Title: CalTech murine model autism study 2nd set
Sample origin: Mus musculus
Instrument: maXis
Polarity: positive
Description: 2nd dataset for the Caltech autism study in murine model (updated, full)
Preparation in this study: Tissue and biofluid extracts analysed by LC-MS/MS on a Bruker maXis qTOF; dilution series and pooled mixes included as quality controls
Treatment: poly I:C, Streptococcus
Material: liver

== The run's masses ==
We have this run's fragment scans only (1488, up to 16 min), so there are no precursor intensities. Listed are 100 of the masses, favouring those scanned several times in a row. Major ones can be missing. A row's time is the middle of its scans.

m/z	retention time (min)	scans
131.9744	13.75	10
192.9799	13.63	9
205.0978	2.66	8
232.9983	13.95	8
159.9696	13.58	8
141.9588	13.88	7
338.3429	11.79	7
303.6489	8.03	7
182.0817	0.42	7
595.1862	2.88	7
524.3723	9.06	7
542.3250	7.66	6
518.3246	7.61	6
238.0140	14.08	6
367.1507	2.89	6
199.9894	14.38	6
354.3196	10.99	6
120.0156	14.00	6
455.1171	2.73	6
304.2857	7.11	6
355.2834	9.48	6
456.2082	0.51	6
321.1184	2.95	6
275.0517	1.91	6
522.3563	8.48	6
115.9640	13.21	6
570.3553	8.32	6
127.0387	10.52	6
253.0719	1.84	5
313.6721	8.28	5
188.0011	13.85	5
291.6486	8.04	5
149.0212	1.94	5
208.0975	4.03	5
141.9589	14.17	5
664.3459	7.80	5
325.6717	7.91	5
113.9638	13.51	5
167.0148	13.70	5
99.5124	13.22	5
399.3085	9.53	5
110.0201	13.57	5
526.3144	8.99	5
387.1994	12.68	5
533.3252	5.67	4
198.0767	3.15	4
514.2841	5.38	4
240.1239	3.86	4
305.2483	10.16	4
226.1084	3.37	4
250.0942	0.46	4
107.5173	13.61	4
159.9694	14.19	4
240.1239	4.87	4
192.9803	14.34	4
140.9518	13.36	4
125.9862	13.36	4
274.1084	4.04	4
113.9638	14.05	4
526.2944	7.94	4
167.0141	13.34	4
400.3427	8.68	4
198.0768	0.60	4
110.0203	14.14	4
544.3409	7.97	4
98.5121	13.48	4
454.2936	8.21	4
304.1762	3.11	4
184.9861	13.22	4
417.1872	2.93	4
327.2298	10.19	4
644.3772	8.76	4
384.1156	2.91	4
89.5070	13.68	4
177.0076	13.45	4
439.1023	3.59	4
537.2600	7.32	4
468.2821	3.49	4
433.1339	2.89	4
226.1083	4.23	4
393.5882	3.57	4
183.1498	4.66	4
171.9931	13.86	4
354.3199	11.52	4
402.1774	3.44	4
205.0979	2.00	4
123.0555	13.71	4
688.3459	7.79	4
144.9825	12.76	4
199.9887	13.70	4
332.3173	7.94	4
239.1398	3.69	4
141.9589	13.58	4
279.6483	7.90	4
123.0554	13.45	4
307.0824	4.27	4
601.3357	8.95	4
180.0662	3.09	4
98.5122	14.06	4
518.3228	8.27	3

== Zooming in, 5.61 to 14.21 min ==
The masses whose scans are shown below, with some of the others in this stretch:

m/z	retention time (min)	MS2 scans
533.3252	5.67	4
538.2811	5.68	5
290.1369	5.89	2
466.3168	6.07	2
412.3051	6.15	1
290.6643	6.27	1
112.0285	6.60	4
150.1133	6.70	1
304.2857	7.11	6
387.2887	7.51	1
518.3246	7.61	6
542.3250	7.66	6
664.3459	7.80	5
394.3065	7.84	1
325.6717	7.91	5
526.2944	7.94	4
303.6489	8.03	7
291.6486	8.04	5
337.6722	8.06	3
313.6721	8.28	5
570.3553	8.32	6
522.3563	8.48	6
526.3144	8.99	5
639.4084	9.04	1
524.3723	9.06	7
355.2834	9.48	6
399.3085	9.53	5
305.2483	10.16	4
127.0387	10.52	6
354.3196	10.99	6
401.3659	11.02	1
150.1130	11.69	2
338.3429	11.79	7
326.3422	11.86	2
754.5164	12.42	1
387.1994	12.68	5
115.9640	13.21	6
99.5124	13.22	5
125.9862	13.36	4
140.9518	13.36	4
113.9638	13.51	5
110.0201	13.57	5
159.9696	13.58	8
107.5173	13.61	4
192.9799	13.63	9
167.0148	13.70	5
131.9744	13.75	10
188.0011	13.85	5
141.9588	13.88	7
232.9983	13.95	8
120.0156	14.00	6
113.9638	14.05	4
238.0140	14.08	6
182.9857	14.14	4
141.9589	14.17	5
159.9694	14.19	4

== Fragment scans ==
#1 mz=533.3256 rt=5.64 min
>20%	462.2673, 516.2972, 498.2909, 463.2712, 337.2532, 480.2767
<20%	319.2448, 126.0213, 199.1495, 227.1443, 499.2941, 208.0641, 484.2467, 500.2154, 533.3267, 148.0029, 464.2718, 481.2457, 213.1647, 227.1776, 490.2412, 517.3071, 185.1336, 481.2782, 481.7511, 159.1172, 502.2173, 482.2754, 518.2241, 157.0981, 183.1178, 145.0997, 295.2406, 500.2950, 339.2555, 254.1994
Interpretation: Neutral losses: H3N (ammonia) to 516.2972. C26H45NO7S, [M+NH4]+: Taurocholic acid or an isomer (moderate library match). CC(CCC(=O)NCCS(=O)(=O)O)C1CCC2C3C(O)CC4CC(O)CCC4(C)C3CC(O)C12C

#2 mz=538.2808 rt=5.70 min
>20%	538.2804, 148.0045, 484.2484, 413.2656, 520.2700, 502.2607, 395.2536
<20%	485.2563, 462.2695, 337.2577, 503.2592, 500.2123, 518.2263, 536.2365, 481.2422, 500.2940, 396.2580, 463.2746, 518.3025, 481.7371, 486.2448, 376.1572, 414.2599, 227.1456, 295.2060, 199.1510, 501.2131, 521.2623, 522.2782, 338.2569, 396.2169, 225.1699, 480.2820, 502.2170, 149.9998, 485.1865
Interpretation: Comes out with scan 1, and together they fit one molecule, C26H45NO7S, as [M+NH4]+ there and [M+Na]+ here. Peaks explained: 520.2700 C26H43NNaO6S+, 462.2695 C26H40NO4S+, 413.2656 C24H38NaO4+, 338.2569 C16H36NO6+, 199.1510 C12H23S+, 148.0045 C2H7NNaO3S+. Formula C26H45NO7S, ion [M+Na]+. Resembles Taurocholic acid (CC(CCC(=O)NCCS(=O)(=O)O)C1CCC2C3C(O)CC4CC(O)CCC4(C)C3CC(O)C12C) but not peak for peak; possibly an isomer. Ambiguous: taurohyocholic acid (CC(CCC(=O)NCCS(=O)(=O)O)C1CCC2C3C(O)C(O)C4CC(O)CCC4(C)C3CCC12C) fits too.

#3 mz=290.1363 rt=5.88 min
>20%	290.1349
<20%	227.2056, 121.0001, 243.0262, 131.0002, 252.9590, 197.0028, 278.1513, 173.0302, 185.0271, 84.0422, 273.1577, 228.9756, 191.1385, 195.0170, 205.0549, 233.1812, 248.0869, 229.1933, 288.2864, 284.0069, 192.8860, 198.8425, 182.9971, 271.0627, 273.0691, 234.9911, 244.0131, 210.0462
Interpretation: The ion is C14H21NNaO4+. Another ion of the same compound would help confirm this.

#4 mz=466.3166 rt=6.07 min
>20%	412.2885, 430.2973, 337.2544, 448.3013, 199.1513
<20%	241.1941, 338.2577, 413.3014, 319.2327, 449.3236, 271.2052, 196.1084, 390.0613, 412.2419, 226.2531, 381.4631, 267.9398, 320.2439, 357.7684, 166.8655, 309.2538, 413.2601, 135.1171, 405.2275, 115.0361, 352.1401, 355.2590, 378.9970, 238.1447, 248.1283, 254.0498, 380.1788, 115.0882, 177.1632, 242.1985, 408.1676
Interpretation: The ion is C26H44NO6+. Class: Steroids and steroid derivatives.

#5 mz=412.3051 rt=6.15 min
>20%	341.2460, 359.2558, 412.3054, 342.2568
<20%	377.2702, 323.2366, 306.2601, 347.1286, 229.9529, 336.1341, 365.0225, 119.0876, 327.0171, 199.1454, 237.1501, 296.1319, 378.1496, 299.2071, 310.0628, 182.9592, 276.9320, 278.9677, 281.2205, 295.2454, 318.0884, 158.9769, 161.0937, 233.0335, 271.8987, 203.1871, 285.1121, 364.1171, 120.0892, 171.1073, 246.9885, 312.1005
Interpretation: Peaks explained: 377.2702 C23H37O4+, 341.2460 C23H33O2+, 323.2366 C23H31O+, 237.1501 C14H21O3+. The ion is C23H42NO5+.
Chance of each structure for C23H38O5 [M+NH4]+: Norcholic acid, CC(CC(=O)O)C1CCC2C3C(O)CC4CC(O)CCC4(C)C3CC(O)C12C, p=0.32 | CC(CCC(=O)O)C1CCC2C1C(O)CC1C2C(O)CC2CC(O)CCC21C, p=0.04 | none of these, p=0.64

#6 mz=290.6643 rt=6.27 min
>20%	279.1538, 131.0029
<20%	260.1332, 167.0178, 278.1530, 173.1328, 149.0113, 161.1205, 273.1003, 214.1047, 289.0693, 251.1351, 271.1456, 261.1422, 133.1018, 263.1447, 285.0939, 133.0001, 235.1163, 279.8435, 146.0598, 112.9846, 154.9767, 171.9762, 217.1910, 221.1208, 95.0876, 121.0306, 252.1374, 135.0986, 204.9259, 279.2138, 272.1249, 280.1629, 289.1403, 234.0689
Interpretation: Unassigned.

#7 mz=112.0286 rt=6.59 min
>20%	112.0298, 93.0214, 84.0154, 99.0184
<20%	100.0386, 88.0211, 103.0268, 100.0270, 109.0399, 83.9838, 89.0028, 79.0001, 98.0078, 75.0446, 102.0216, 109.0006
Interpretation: No annotation.

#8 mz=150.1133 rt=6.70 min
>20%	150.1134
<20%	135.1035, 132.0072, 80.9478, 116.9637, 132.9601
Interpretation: Best ion formula, uncertain: C6H16NO3+.

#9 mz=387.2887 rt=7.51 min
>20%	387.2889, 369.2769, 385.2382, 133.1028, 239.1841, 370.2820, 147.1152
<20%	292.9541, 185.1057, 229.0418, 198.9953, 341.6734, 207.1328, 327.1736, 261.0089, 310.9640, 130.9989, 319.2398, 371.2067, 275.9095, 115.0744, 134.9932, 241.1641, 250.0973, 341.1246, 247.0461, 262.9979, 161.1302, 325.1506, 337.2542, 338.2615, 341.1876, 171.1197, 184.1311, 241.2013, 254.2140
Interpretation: Losses from the precursor: H2O to 369.2769. Fragment formulas: 369.2769 C25H37O2+, 337.2542 C24H33O+, 115.0744 C6H11O2+. Best ion formula, uncertain: C25H39O3+. Much of the strong signal is not assigned to this ion.

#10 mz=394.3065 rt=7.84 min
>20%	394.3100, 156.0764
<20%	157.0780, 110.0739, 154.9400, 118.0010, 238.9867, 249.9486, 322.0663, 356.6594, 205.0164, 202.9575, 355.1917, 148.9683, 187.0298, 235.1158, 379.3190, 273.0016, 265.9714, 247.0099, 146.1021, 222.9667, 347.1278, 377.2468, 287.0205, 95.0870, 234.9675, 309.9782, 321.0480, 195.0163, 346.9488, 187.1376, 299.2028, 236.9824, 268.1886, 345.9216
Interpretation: Best ion formula, uncertain: C22H40N3O3+.

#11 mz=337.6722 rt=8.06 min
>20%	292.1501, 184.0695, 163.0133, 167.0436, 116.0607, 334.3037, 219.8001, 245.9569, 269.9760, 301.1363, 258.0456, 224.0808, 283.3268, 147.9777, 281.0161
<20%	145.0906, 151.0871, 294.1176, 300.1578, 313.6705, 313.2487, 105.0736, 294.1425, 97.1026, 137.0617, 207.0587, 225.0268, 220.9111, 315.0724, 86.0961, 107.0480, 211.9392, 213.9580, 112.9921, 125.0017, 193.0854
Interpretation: Fragments with one fitting formula: 97.1026 C7H13+, 86.0961 C5H12N+.

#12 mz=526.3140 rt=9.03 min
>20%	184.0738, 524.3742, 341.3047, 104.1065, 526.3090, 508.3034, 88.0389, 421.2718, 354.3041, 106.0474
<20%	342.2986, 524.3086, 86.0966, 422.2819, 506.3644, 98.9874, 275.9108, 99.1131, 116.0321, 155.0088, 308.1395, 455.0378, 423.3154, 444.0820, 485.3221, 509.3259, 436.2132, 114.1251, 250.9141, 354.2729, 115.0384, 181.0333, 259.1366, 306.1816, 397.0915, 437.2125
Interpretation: Losses from the precursor: H2O to 508.3034. Probably LPS 18:0, C24H48NO9P, as [M+H]+.

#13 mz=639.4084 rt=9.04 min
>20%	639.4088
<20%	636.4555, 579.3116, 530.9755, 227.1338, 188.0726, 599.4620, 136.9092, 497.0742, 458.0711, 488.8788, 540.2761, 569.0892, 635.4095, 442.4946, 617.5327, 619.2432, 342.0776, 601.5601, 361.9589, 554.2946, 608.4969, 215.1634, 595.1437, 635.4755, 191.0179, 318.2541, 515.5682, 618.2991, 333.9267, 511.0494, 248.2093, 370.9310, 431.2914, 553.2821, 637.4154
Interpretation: The ion is C33H60NaO10+. Another ion of the same compound would help confirm this.

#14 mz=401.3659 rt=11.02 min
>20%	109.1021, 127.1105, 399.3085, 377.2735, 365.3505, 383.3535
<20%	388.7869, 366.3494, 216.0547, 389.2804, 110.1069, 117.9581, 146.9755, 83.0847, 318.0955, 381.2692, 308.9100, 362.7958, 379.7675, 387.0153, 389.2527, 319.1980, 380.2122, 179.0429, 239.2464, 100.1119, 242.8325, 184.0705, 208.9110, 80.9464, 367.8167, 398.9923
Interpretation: Losses from the precursor: H2O to 383.3535. The ion is C24H49O4+. A better scan would help confirm this.

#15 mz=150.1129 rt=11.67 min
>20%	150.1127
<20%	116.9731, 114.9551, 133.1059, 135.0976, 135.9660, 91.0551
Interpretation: Best ion formula, uncertain: C6H16NO3+.

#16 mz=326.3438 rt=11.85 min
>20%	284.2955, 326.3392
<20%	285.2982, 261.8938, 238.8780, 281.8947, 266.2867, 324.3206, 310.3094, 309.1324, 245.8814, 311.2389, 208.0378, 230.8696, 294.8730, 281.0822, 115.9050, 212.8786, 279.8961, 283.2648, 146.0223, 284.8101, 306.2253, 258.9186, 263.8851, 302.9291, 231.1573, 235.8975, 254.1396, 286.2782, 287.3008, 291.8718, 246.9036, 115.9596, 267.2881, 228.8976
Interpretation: Losses from the precursor: C3H6 to 284.2955. Best ion formula, uncertain: C21H44NO+. A better scan would help confirm this.

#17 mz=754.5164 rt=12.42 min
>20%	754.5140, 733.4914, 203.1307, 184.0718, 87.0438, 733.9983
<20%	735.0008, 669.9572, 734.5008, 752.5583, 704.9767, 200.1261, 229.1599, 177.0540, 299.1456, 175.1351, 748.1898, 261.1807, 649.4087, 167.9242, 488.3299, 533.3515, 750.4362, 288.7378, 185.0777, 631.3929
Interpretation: Best ion formula, uncertain: C45H73NO6P+. Another ion of the same compound would help confirm this.

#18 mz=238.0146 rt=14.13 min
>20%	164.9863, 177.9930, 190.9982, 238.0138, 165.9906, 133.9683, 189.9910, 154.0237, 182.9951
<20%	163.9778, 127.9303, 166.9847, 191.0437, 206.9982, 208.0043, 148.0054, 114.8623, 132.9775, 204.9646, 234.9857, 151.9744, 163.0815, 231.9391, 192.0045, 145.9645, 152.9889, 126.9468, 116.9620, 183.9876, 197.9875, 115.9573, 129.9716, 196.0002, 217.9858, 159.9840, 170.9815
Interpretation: Losses from the precursor: CH2O to 208.0043, C2H4O2 to 177.9930.

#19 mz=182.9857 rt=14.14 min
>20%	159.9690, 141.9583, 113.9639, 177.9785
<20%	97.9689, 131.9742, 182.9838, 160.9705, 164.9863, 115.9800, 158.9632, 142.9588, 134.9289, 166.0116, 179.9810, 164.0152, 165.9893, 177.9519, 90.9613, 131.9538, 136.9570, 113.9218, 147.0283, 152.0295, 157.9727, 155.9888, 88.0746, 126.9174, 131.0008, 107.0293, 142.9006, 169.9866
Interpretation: Likely inorganic or metal-containing ion.

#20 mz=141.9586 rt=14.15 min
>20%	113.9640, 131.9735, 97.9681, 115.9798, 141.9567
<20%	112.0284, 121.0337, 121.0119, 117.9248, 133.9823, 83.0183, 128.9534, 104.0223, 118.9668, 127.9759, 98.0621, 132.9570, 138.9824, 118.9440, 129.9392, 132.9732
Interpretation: Likely inorganic or metal-containing ion.

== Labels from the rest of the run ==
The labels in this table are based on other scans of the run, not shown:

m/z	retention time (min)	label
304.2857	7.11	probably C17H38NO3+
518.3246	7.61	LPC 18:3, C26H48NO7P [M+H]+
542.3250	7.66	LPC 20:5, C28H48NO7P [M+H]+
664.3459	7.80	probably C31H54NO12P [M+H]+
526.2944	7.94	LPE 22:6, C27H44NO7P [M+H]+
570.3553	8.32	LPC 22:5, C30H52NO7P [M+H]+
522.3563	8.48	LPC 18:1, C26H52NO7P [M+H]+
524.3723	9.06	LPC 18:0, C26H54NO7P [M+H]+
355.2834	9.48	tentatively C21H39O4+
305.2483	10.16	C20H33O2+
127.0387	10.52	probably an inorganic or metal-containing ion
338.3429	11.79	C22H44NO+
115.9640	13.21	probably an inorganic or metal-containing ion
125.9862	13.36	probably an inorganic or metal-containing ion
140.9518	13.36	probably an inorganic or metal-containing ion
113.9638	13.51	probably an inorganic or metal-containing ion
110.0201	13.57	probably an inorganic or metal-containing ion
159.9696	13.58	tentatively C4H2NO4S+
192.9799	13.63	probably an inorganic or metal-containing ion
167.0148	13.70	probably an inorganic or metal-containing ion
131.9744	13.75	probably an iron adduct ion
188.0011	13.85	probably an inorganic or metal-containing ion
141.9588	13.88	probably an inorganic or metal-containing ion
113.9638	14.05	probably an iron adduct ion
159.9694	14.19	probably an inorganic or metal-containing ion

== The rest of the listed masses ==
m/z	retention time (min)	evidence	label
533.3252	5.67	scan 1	tentatively Taurocholic acid or an isomer, C26H45NO7S [M+NH4]+
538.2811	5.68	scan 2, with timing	probably [M+Na]+ of the molecule that gives 533.3252 (tentatively Taurocholic acid or an isomer)
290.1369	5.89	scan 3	probably C14H21NNaO4+
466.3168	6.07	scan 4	C26H44NO6+
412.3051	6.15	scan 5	C23H42NO5+
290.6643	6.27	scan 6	unknown
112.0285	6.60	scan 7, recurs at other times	unknown (perhaps background, or a peak's tail)
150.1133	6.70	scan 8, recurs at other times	tentatively C6H16NO3+ (perhaps background, or a peak's tail)
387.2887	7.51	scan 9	tentatively C25H39O3+ (the spectrum may be mixed)
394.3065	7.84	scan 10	tentatively C22H40N3O3+
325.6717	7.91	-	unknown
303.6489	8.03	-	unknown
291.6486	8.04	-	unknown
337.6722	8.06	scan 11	unknown
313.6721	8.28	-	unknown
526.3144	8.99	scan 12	likely LPS 18:0, C24H48NO9P [M+H]+
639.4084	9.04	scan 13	probably C33H60NaO10+
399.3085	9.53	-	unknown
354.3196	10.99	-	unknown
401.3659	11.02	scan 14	probably C24H49O4+
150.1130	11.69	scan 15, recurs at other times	tentatively C6H16NO3+ (perhaps background, or a peak's tail)
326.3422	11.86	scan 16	tentatively C21H44NO+
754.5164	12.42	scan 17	tentatively C45H73NO6P+
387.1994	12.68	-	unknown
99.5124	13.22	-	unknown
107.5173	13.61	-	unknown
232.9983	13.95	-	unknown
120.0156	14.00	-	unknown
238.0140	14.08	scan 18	unknown
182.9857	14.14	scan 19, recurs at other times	probably an inorganic or metal-containing ion (perhaps background, or a peak's tail)
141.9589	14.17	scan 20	probably an inorganic or metal-containing ion

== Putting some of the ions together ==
- At 5.67 min, 2 masses probably come from one molecule, tentatively Taurocholic acid or an isomer (C26H45NO7S): 533.3252 [M+NH4]+ and 538.2811 [M+Na]+.